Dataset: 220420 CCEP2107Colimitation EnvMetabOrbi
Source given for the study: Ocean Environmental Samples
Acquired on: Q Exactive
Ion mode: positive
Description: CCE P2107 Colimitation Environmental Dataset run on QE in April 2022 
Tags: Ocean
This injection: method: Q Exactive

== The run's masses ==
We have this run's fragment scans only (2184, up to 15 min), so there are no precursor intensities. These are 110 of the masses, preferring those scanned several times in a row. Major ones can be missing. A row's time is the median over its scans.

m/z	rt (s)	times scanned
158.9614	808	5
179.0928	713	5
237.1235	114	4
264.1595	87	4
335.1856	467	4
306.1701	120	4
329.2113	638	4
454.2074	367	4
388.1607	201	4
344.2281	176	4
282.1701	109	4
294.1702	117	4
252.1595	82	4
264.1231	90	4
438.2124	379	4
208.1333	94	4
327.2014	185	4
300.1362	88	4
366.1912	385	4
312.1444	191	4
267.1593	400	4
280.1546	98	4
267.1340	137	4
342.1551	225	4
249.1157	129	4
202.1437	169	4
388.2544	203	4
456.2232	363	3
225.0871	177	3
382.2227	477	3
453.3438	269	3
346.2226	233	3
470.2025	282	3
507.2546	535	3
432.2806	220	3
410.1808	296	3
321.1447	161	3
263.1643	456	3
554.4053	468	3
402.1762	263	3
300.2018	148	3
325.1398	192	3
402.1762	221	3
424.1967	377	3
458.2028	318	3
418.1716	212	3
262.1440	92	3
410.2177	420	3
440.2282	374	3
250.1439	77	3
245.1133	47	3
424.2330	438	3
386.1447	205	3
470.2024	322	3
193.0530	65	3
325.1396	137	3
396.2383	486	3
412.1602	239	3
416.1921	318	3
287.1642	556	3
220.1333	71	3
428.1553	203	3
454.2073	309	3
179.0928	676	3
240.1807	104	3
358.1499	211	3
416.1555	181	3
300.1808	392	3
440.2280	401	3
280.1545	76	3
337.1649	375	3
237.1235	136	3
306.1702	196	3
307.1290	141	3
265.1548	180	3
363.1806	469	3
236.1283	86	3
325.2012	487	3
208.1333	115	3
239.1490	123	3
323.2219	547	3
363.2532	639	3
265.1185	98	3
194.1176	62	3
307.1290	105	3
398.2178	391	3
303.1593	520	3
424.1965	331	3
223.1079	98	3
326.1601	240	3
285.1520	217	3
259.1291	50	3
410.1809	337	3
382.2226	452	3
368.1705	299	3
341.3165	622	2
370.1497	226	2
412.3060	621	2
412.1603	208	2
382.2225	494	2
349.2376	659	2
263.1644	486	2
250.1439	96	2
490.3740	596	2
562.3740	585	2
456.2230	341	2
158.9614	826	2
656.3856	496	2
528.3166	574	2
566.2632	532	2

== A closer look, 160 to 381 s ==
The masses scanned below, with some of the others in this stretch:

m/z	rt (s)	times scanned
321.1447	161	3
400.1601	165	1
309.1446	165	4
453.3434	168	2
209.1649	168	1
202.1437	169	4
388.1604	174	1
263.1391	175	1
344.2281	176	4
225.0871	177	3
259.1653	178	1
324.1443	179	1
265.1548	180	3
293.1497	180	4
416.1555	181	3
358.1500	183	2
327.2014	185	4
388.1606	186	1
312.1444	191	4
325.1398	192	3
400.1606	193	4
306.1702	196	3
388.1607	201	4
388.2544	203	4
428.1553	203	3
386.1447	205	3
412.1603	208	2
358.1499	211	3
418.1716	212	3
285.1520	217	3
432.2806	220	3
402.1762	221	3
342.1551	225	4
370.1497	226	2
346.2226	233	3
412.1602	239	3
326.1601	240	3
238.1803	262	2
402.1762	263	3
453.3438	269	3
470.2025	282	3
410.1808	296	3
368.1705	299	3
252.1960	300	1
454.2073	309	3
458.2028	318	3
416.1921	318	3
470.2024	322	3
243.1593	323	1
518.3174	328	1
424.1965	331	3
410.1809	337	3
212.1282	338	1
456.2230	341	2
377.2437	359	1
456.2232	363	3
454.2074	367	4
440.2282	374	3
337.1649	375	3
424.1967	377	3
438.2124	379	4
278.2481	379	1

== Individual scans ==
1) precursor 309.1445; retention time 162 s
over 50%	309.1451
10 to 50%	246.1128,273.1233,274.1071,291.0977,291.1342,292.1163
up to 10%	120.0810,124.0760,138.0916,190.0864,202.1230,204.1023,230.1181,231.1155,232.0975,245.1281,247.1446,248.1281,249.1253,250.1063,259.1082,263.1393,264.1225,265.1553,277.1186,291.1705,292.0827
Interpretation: Ion formula C15H21N2O5+; adduct and structure open. (p = 0.99).
Peak assignments: 309.1451 = C15H21N2O5+ (precursor) | 291.1342 = C15H19N2O4+ loss of H2O | 277.1186 = C14H17N2O4+ loss of CH4O | 274.1071 = C15H16NO4+ loss of H2O + NH3 | 273.1233 = C15H17N2O3+ loss of 2 H2O | 265.1553 = C14H21N2O3+ loss of CO2 | 264.1225 = C14H18NO4+ loss of CH3NO | 263.1393 = C14H19N2O3+ loss of CH2O2 | 259.1082 = C14H15N2O3+ | 248.1281 = C14H18NO3+ loss of CH3NO2 | 247.1446 = C14H19N2O2+ loss of CH2O3 | 246.1128 = C14H16NO3+ loss of CH5NO2 | 245.1281 = C14H17N2O2+ loss of CH2O2 + H2O | 232.0975 = C13H14NO3+ loss of C2H7NO2 | 230.1181 = C14H16NO2+ loss of CH5NO3 | 204.1023 = C12H14NO2+ | 202.1230 = C13H16NO+ | 190.0864 = C11H12NO2+ | 138.0916 = C8H12NO+ | 124.0760 = C7H10NO+ | 120.0810 = C8H10N+

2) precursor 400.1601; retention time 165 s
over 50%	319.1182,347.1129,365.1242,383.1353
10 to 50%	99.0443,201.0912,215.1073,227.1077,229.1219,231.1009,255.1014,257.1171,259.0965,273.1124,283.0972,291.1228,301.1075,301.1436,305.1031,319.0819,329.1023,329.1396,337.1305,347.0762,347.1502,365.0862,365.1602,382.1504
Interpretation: Ion C18H26NO9+, likely [M+NH4]+ of C18H22O9; structure open. (p = 0.97).
Peak assignments: 382.1504 = C18H24NO8+ loss of H2O | 365.1242 = C18H21O8+ loss of H2O + NH3 | 347.1129 = C18H19O7+ loss of 2 H2O + NH3 | 329.1023 = C18H17O6+ | 319.1182 = C17H19O6+ | 319.0819 = C16H15O7+ | 305.1031 = C16H17O6+ | 301.1075 = C17H17O5+ | 291.1228 = C16H19O5+ | 283.0972 = C17H15O4+ | 273.1124 = C16H17O4+ | 259.0965 = C15H15O4+ | 257.1171 = C16H17O3+ | 255.1014 = C16H15O3+ | 231.1009 = C14H15O3+ | 229.1219 = C15H17O2+ | 227.1077 = C15H15O2+ | 215.1073 = C14H15O2+ | 201.0912 = C13H13O2+ | 99.0443 = C5H7O2+

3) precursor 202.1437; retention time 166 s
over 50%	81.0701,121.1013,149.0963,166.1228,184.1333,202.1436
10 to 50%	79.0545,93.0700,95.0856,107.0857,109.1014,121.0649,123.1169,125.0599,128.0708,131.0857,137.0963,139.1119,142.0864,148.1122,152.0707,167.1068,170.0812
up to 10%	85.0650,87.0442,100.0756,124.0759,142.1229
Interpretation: Ion C10H20NO3+, likely [M+H]+ of C10H19NO3; structure open. (p = 0.93).
Peak assignments: 202.1436 = C10H20NO3+ (precursor) | 184.1333 = C10H18NO2+ loss of H2O | 167.1068 = C10H15O2+ loss of H2O + NH3 | 166.1228 = C10H16NO+ loss of 2 H2O | 149.0963 = C10H13O+ loss of 2 H2O + NH3 | 148.1122 = C10H14N+ loss of 3 H2O | 142.1229 = C8H16NO+ loss of C2H4O2 | 142.0864 = C7H12NO2+ loss of C3H8O | 139.1119 = C9H15O+ loss of CH5NO2 | 137.0963 = C9H13O+ | 131.0857 = C10H11+ | 128.0708 = C6H10NO2+ loss of C4H10O | 125.0599 = C7H9O2+ | 124.0759 = C7H10NO+ | 123.1169 = C9H15+ loss of CH5NO3 | 121.0649 = C8H9O+ | 109.1014 = C8H13+ loss of C2H7NO3 | 107.0857 = C8H11+ | 100.0756 = C5H10NO+ | 95.0856 = C7H11+ | 93.0700 = C7H9+ | 87.0442 = C4H7O2+ | 85.0650 = C5H9O+ | 81.0701 = C6H9+ | 79.0545 = C6H7+

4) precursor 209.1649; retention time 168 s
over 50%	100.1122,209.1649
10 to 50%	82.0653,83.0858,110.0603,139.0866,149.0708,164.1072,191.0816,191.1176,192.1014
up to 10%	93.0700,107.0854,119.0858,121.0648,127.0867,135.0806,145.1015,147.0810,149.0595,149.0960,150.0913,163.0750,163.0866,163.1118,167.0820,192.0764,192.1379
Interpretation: Ion formula C12H21N2O+; adduct and structure open. (p = 0.96).
Peak assignments: 209.1649 = C12H21N2O+ (precursor) | 192.1379 = C12H18NO+ loss of NH3 | 164.1072 = C10H14NO+ loss of C2H7N | 163.1118 = C11H15O+ loss of CH6N2 | 150.0913 = C9H12NO+ loss of C3H9N | 149.0960 = C10H13O+ loss of C2H8N2 | 139.0866 = C7H11N2O+ loss of C5H10 | 135.0806 = C9H11O+ loss of C3H10N2 | 127.0867 = C6H11N2O+ loss of C6H10 | 121.0648 = C8H9O+ loss of C4H12N2 | 119.0858 = C9H11+ loss of C3H10N2O | 110.0603 = C6H8NO+ loss of C6H13N | 107.0854 = C8H11+ | 100.1122 = C6H14N+ | 93.0700 = C7H9+ | 83.0858 = C6H11+ | 82.0653 = C5H8N+

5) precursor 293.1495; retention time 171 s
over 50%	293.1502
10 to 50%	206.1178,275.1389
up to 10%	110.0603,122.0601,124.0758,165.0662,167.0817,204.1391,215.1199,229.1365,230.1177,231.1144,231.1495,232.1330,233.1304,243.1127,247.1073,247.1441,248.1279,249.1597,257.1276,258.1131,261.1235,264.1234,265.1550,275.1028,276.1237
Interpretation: Ion formula C15H21N2O4+; adduct and structure open. (p = 0.99).
Candidates for C15H20N2O4 [M+H]+, with the chance of each: Epiderstatin, CC1CC(C)C(O)=NC1=CC(=O)CC1CC(=O)N=C(O)C1: 6% | Bripiodionen, CC(C)C1OC(=C2C(=O)C(CC(N)=O)N=C2O)C=CC1C: 5% | none of these: 89%
Peak assignments: 293.1502 = C15H21N2O4+ (precursor) | 276.1237 = C15H18NO4+ loss of NH3 | 275.1389 = C15H19N2O3+ loss of H2O | 265.1550 = C14H21N2O3+ loss of CO | 264.1234 = C14H18NO4+ loss of CH3N | 261.1235 = C14H17N2O3+ loss of CH4O | 258.1131 = C15H16NO3+ loss of H2O + NH3 | 249.1597 = C14H21N2O2+ loss of CO2 | 248.1279 = C14H18NO3+ loss of CH3NO | 247.1441 = C14H19N2O2+ loss of CH2O2 | 247.1073 = C13H15N2O3+ loss of C2H6O | 243.1127 = C14H15N2O2+ | 232.1330 = C14H18NO2+ loss of CH3NO2 | 231.1495 = C14H19N2O+ loss of CH2O3 | 230.1177 = C14H16NO2+ loss of CH5NO2 | 206.1178 = C12H16NO2+ loss of C3H5NO2 | 204.1391 = C13H18NO+ loss of C2H3NO3 | 167.0817 = C8H11N2O2+ | 165.0662 = C8H9N2O2+ | 124.0758 = C7H10NO+ | 122.0601 = C7H8NO+ | 110.0603 = C6H8NO+

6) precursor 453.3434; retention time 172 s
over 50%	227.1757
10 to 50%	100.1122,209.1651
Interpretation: Ion formula C24H45N4O4+; adduct and structure open. (p = 0.91).
Peak assignments: 227.1757 = C12H23N2O2+ | 209.1651 = C12H21N2O+ | 100.1122 = C6H14N+

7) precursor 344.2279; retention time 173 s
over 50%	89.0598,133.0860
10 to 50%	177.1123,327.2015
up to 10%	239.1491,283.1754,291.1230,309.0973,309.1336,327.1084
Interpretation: heptaethylene glycol, OCCOCCOCCOCCOCCOCCOCCO or a close isomer (C14H30O8, [M+NH4]+). (p = 0.90).
Candidates for C14H30O8 [M+NH4]+, with the chance of each: heptaethylene glycol, OCCOCCOCCOCCOCCOCCOCCO: 15% | none of these: 85%
Peak assignments: 327.2015 = C14H31O8+ loss of NH3 | 177.1123 = C8H17O4+ | 89.0598 = C4H9O2+

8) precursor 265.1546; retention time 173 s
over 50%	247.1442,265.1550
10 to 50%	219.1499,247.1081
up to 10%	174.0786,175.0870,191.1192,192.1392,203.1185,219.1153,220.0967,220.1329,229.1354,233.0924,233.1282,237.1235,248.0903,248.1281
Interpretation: Ion formula C14H21N2O3+; adduct and structure open. (p = 0.99).
Peak assignments: 265.1550 = C14H21N2O3+ (precursor) | 248.1281 = C14H18NO3+ loss of NH3 | 247.1442 = C14H19N2O2+ loss of H2O | 237.1235 = C12H17N2O3+ loss of C2H4 | 233.1282 = C13H17N2O2+ loss of CH4O | 220.0967 = C12H14NO3+ loss of C2H7N | 219.1499 = C13H19N2O+ loss of CH2O2 | 203.1185 = C12H15N2O+ loss of C2H6O2

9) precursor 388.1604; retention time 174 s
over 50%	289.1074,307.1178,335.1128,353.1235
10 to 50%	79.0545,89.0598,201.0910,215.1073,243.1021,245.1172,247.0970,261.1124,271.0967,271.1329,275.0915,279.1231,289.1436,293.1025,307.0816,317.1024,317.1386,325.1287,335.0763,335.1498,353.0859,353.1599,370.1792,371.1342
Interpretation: Ion C17H26NO9+, likely [M+NH4]+ of C17H22O9; structure open. (p = 0.95). Class: Prenol lipids.
Peak assignments: 371.1342 = C17H23O9+ loss of NH3 | 353.1235 = C17H21O8+ loss of H2O + NH3 | 335.1128 = C17H19O7+ loss of 2 H2O + NH3 | 325.1287 = C16H21O7+ loss of CH5NO2 | 317.1024 = C17H17O6+ | 307.1178 = C16H19O6+ | 307.0816 = C15H15O7+ | 293.1025 = C15H17O6+ | 289.1074 = C16H17O5+ | 279.1231 = C15H19O5+ | 275.0915 = C15H15O5+ | 271.0967 = C16H15O4+ | 261.1124 = C15H17O4+ | 247.0970 = C14H15O4+ | 245.1172 = C15H17O3+ | 243.1021 = C15H15O3+ | 215.1073 = C14H15O2+ | 201.0910 = C13H13O2+ | 89.0598 = C4H9O2+ | 79.0545 = C6H7+

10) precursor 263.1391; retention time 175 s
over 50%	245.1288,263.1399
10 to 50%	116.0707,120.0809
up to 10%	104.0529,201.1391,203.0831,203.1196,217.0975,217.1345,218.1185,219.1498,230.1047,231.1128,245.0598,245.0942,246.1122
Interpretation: Ion formula C14H19N2O3+; adduct and structure open. (p = 1.00).
Peak assignments: 263.1399 = C14H19N2O3+ (precursor) | 246.1122 = C14H16NO3+ loss of NH3 | 245.1288 = C14H17N2O2+ loss of H2O | 231.1128 = C13H15N2O2+ loss of CH4O | 219.1498 = C13H19N2O+ loss of CO2 | 217.1345 = C13H17N2O+ loss of CH2O2 | 120.0809 = C8H10N+ | 116.0707 = C5H10NO2+

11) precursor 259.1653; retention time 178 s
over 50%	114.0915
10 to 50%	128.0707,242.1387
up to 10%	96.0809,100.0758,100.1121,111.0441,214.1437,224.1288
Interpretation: Ion C12H23N2O4+, likely [M+H]+ of C12H22N2O4; structure open. (p = 0.97). Class: Fatty Acyls.
Candidates for C12H22N2O4 [M+H]+, with the chance of each: NC(=O)CCCCC(=O)NCCCCCC(=O)O (in silico): 11% | none of these: 89%
Peak assignments: 242.1387 = C12H20NO4+ loss of NH3 | 214.1437 = C11H20NO3+ loss of CH3NO | 128.0707 = C6H10NO2+ | 114.0915 = C6H12NO+ | 111.0441 = C6H7O2+ | 100.1121 = C6H14N+

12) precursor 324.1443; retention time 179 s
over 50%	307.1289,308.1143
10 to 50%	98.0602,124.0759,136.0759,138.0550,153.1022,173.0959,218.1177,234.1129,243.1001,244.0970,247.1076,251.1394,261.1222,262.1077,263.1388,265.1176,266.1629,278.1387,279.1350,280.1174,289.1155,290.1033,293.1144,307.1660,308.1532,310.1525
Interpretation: Ion formula probably C16H22NO6+.

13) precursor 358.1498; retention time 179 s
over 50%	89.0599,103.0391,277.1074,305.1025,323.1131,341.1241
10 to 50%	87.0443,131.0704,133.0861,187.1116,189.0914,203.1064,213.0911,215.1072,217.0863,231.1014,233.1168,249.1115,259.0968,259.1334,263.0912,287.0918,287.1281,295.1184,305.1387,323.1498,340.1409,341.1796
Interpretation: Ion formula C16H24NO8+; adduct and structure open. (p = 1.00).
Peak assignments: 341.1241 = C16H21O8+ loss of NH3 | 323.1131 = C16H19O7+ loss of H2O + NH3 | 305.1025 = C16H17O6+ loss of 2 H2O + NH3 | 295.1184 = C15H19O6+ loss of CH5NO2 | 287.0918 = C16H15O5+ | 277.1074 = C15H17O5+ | 263.0912 = C14H15O5+ | 259.0968 = C15H15O4+ | 249.1115 = C14H17O4+ | 233.1168 = C14H17O3+ | 231.1014 = C14H15O3+ | 217.0863 = C13H13O3+ | 215.1072 = C14H15O2+ | 213.0911 = C14H13O2+ | 203.1064 = C13H15O2+ | 189.0914 = C12H13O2+ | 187.1116 = C13H15O+ | 131.0704 = C6H11O3+ | 103.0391 = C4H7O3+ | 89.0599 = C4H9O2+ | 87.0443 = C4H7O2+

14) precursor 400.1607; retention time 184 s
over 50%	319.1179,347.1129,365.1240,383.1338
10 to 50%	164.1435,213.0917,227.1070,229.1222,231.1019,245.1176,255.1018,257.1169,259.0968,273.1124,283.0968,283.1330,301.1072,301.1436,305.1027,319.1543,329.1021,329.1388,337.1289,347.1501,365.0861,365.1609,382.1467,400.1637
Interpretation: Ion formula C18H26NO9+; adduct and structure open. (p = 1.00).
Peak assignments: 400.1637 = C18H26NO9+ (precursor) | 383.1338 = C18H23O9+ loss of NH3 | 365.1240 = C18H21O8+ loss of H2O + NH3 | 347.1129 = C18H19O7+ loss of 2 H2O + NH3 | 337.1289 = C17H21O7+ loss of CH5NO2 | 329.1021 = C18H17O6+ | 319.1179 = C17H19O6+ | 305.1027 = C16H17O6+ | 301.1072 = C17H17O5+ | 283.0968 = C17H15O4+ | 273.1124 = C16H17O4+ | 259.0968 = C15H15O4+ | 257.1169 = C16H17O3+ | 255.1018 = C16H15O3+ | 245.1176 = C15H17O3+ | 231.1019 = C14H15O3+ | 229.1222 = C15H17O2+ | 227.1070 = C15H15O2+ | 213.0917 = C14H13O2+ | 164.1435 = C11H18N+

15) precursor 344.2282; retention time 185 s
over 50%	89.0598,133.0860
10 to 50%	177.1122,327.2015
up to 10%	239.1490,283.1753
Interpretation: [M+NH4]+ of C14H30O8: heptaethylene glycol, OCCOCCOCCOCCOCCOCCOCCO. (p = 0.96). Class: Organooxygen compounds.
Candidates for C14H30O8 [M+NH4]+, with the chance of each: heptaethylene glycol, OCCOCCOCCOCCOCCOCCOCCO: 96% | none of these: 4%
Peak assignments: 327.2015 = C14H31O8+ loss of NH3 | 177.1122 = C8H17O4+ from *CCOCCOCCOCCO | 89.0598 = C4H9O2+ from *CCOCCO

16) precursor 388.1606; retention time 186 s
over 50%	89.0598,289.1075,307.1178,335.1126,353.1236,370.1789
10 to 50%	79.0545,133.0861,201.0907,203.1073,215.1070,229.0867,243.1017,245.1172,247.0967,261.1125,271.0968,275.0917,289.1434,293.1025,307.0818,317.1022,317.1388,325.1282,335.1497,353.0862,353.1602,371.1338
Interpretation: Ion C17H26NO9+, likely [M+NH4]+ of C17H22O9; structure open. (p = 0.98).
Peak assignments: 371.1338 = C17H23O9+ loss of NH3 | 353.1236 = C17H21O8+ loss of H2O + NH3 | 335.1126 = C17H19O7+ loss of 2 H2O + NH3 | 325.1282 = C16H21O7+ loss of CH5NO2 | 317.1022 = C17H17O6+ | 307.1178 = C16H19O6+ | 307.0818 = C15H15O7+ | 293.1025 = C15H17O6+ | 289.1075 = C16H17O5+ | 275.0917 = C15H15O5+ | 271.0968 = C16H15O4+ | 261.1125 = C15H17O4+ | 247.0967 = C14H15O4+ | 245.1172 = C15H17O3+ | 243.1017 = C15H15O3+ | 229.0867 = C14H13O3+ | 215.1070 = C14H15O2+ | 203.1073 = C13H15O2+ | 201.0907 = C13H13O2+ | 89.0598 = C4H9O2+ | 79.0545 = C6H7+

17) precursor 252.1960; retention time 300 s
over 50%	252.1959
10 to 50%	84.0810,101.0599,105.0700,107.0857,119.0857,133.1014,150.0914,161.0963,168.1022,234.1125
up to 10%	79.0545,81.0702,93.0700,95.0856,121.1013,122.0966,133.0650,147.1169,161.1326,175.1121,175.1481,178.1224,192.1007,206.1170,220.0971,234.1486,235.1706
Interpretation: Ion formula C15H26NO2+; adduct and structure open. (p = 0.99).
Peak assignments: 252.1959 = C15H26NO2+ (precursor) | 178.1224 = C11H16NO+ loss of C4H10O | 175.1481 = C13H19+ loss of C2H7NO2 | 175.1121 = C12H15O+ | 168.1022 = C9H14NO2+ loss of C6H12 | 161.1326 = C12H17+ loss of C3H9NO2 | 150.0914 = C9H12NO+ | 147.1169 = C11H15+ | 133.0650 = C9H9O+ | 122.0966 = C8H12N+ | 119.0857 = C9H11+ | 107.0857 = C8H11+ | 105.0700 = C8H9+ | 101.0599 = C5H9O2+ | 95.0856 = C7H11+ | 93.0700 = C7H9+ | 84.0810 = C5H10N+ | 81.0702 = C6H9+ | 79.0545 = C6H7+

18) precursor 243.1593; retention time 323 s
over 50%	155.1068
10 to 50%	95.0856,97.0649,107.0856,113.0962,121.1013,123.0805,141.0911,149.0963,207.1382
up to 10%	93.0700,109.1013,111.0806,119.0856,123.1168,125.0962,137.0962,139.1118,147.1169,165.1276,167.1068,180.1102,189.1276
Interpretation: Ion C13H23O4+, likely [M+H]+ of C13H22O4; structure open. (p = 0.94).
Peak assignments: 207.1382 = C13H19O2+ loss of 2 H2O | 167.1068 = C10H15O2+ loss of C3H8O2 | 155.1068 = C9H15O2+ loss of C4H8O2 | 149.0963 = C10H13O+ | 147.1169 = C11H15+ | 141.0911 = C8H13O2+ | 137.0962 = C9H13O+ | 123.1168 = C9H15+ | 123.0805 = C8H11O+ | 113.0962 = C7H13O+ | 107.0856 = C8H11+ | 97.0649 = C6H9O+ | 95.0856 = C7H11+ | 93.0700 = C7H9+

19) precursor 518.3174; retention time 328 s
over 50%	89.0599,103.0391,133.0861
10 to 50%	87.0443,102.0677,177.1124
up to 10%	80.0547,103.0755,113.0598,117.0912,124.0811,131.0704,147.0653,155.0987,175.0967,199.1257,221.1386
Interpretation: Ion C22H48NO12+, likely [M+NH4]+ of C22H44O12; structure open. (p = 0.91). Class: Carboxylic acids and derivatives.
Candidates for C22H44O12 [M+NH4]+, with the chance of each: CCOC(=O)COCCOCCOCCOCCOCCOCCOCCOCCOCCO (in silico): 20% | COC(=O)CCOCCOCCOCCOCCOCCOCCOCCOCCOCCO: 3% | none of these: 77%
Peak assignments: 221.1386 = C10H21O5+ | 177.1124 = C8H17O4+ | 147.0653 = C6H11O4+ | 131.0704 = C6H11O3+ | 117.0912 = C6H13O2+ | 103.0755 = C5H11O2+ | 103.0391 = C4H7O3+ | 89.0599 = C4H9O2+ | 87.0443 = C4H7O2+

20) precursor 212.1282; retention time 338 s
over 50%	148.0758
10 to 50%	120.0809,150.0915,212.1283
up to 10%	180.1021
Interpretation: Ion C11H18NO3+, likely [M+H]+ of C11H17NO3; structure open. (p = 0.97).
Peak assignments: 212.1283 = C11H18NO3+ (precursor) | 180.1021 = C10H14NO2+ loss of CH4O | 150.0915 = C9H12NO+ loss of C2H6O2 | 148.0758 = C9H10NO+ | 120.0809 = C8H10N+ loss of C3H8O3

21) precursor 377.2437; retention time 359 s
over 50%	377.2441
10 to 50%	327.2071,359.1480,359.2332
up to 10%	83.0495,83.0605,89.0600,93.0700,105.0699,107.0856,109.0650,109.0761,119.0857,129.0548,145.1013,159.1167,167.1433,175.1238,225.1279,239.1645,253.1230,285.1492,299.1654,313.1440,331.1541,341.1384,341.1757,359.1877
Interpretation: Ion C21H33N2O4+, likely [M+H]+ of C21H32N2O4; structure open. (p = 0.85).
Peak assignments: 377.2441 = C21H33N2O4+ (precursor) | 359.2332 = C21H31N2O3+ loss of H2O | 327.2071 = C20H27N2O2+ | 299.1654 = C19H23O3+ | 285.1492 = C18H21O3+ | 239.1645 = C14H23O3+ | 175.1238 = C11H15N2+ | 167.1433 = C11H19O+ | 159.1167 = C12H15+ | 129.0548 = C6H9O3+ | 119.0857 = C9H11+ | 109.0761 = C6H9N2+ | 109.0650 = C7H9O+ | 107.0856 = C8H11+ | 105.0699 = C8H9+ | 93.0700 = C7H9+ | 83.0605 = C4H7N2+ | 83.0495 = C5H7O+

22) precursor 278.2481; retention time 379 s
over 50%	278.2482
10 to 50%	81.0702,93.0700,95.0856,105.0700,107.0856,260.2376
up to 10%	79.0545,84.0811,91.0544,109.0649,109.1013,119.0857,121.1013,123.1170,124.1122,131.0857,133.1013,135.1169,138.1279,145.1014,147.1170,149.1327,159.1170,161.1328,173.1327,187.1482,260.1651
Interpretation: Ion formula C18H32NO+; adduct and structure open. (p = 1.00).
Peak assignments: 278.2482 = C18H32NO+ (precursor) | 260.2376 = C18H30N+ loss of H2O | 161.1328 = C12H17+ | 149.1327 = C11H17+ | 147.1170 = C11H15+ | 138.1279 = C9H16N+ | 135.1169 = C10H15+ | 131.0857 = C10H11+ | 124.1122 = C8H14N+ | 123.1170 = C9H15+ | 119.0857 = C9H11+ | 109.1013 = C8H13+ | 109.0649 = C7H9O+ | 107.0856 = C8H11+ | 105.0700 = C8H9+ | 95.0856 = C7H11+ | 93.0700 = C7H9+ | 91.0544 = C7H7+ | 84.0811 = C5H10N+ | 81.0702 = C6H9+ | 79.0545 = C6H7+

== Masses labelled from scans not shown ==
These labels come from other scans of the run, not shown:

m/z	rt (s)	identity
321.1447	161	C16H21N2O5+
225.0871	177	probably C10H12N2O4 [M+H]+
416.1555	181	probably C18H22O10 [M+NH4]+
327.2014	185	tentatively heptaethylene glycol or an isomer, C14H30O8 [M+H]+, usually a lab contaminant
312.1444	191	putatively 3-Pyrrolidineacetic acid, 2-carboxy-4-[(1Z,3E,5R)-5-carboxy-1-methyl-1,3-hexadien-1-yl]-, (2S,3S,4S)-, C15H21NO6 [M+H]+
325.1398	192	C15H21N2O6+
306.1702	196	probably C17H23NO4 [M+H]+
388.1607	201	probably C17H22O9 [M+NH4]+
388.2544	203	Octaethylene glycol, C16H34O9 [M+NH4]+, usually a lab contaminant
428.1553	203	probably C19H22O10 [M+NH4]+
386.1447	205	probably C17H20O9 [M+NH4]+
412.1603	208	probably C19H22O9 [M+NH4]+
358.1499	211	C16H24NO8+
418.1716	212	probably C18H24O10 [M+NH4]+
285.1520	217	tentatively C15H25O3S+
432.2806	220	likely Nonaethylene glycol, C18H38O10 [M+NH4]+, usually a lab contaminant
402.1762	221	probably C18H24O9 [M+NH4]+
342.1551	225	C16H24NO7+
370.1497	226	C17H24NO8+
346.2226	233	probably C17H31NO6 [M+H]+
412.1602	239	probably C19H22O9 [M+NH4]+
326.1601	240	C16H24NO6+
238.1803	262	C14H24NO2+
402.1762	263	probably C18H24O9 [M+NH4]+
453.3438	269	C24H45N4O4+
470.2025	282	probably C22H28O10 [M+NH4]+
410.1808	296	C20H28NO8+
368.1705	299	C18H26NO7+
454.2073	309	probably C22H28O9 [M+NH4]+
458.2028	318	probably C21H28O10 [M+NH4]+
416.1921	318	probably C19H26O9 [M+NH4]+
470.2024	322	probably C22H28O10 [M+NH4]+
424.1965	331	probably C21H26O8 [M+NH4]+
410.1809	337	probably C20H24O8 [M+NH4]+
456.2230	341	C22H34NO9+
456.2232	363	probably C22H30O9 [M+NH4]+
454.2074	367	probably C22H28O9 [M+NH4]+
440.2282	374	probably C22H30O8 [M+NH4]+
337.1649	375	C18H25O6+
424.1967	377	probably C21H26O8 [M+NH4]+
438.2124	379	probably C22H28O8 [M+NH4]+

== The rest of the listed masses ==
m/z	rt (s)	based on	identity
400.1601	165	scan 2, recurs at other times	probably C18H22O9 [M+NH4]+ (perhaps background, or a peak's tail)
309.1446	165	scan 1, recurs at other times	C15H21N2O5+ (perhaps background, or a peak's tail)
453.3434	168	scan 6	C24H45N4O4+
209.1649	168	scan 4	C12H21N2O+
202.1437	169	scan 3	probably C10H19NO3 [M+H]+
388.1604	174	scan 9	probably C17H22O9 [M+NH4]+
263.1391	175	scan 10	C14H19N2O3+
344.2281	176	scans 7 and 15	heptaethylene glycol or an isomer, C14H30O8 [M+NH4]+, usually a lab contaminant
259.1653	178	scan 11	probably C12H22N2O4 [M+H]+
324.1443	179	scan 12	tentatively C16H22NO6+
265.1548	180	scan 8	C14H21N2O3+
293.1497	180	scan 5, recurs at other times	C15H21N2O4+ (perhaps background, or a peak's tail)
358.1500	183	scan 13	C16H24NO8+
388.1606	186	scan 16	probably C17H22O9 [M+NH4]+
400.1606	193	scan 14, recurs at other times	C18H26NO9+ (perhaps background, or a peak's tail)
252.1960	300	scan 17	C15H26NO2+
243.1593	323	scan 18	probably C13H22O4 [M+H]+
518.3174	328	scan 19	probably C22H44O12 [M+NH4]+
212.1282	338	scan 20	probably C11H17NO3 [M+H]+
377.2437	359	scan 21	probably C21H32N2O4 [M+H]+
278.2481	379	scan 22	C18H32NO+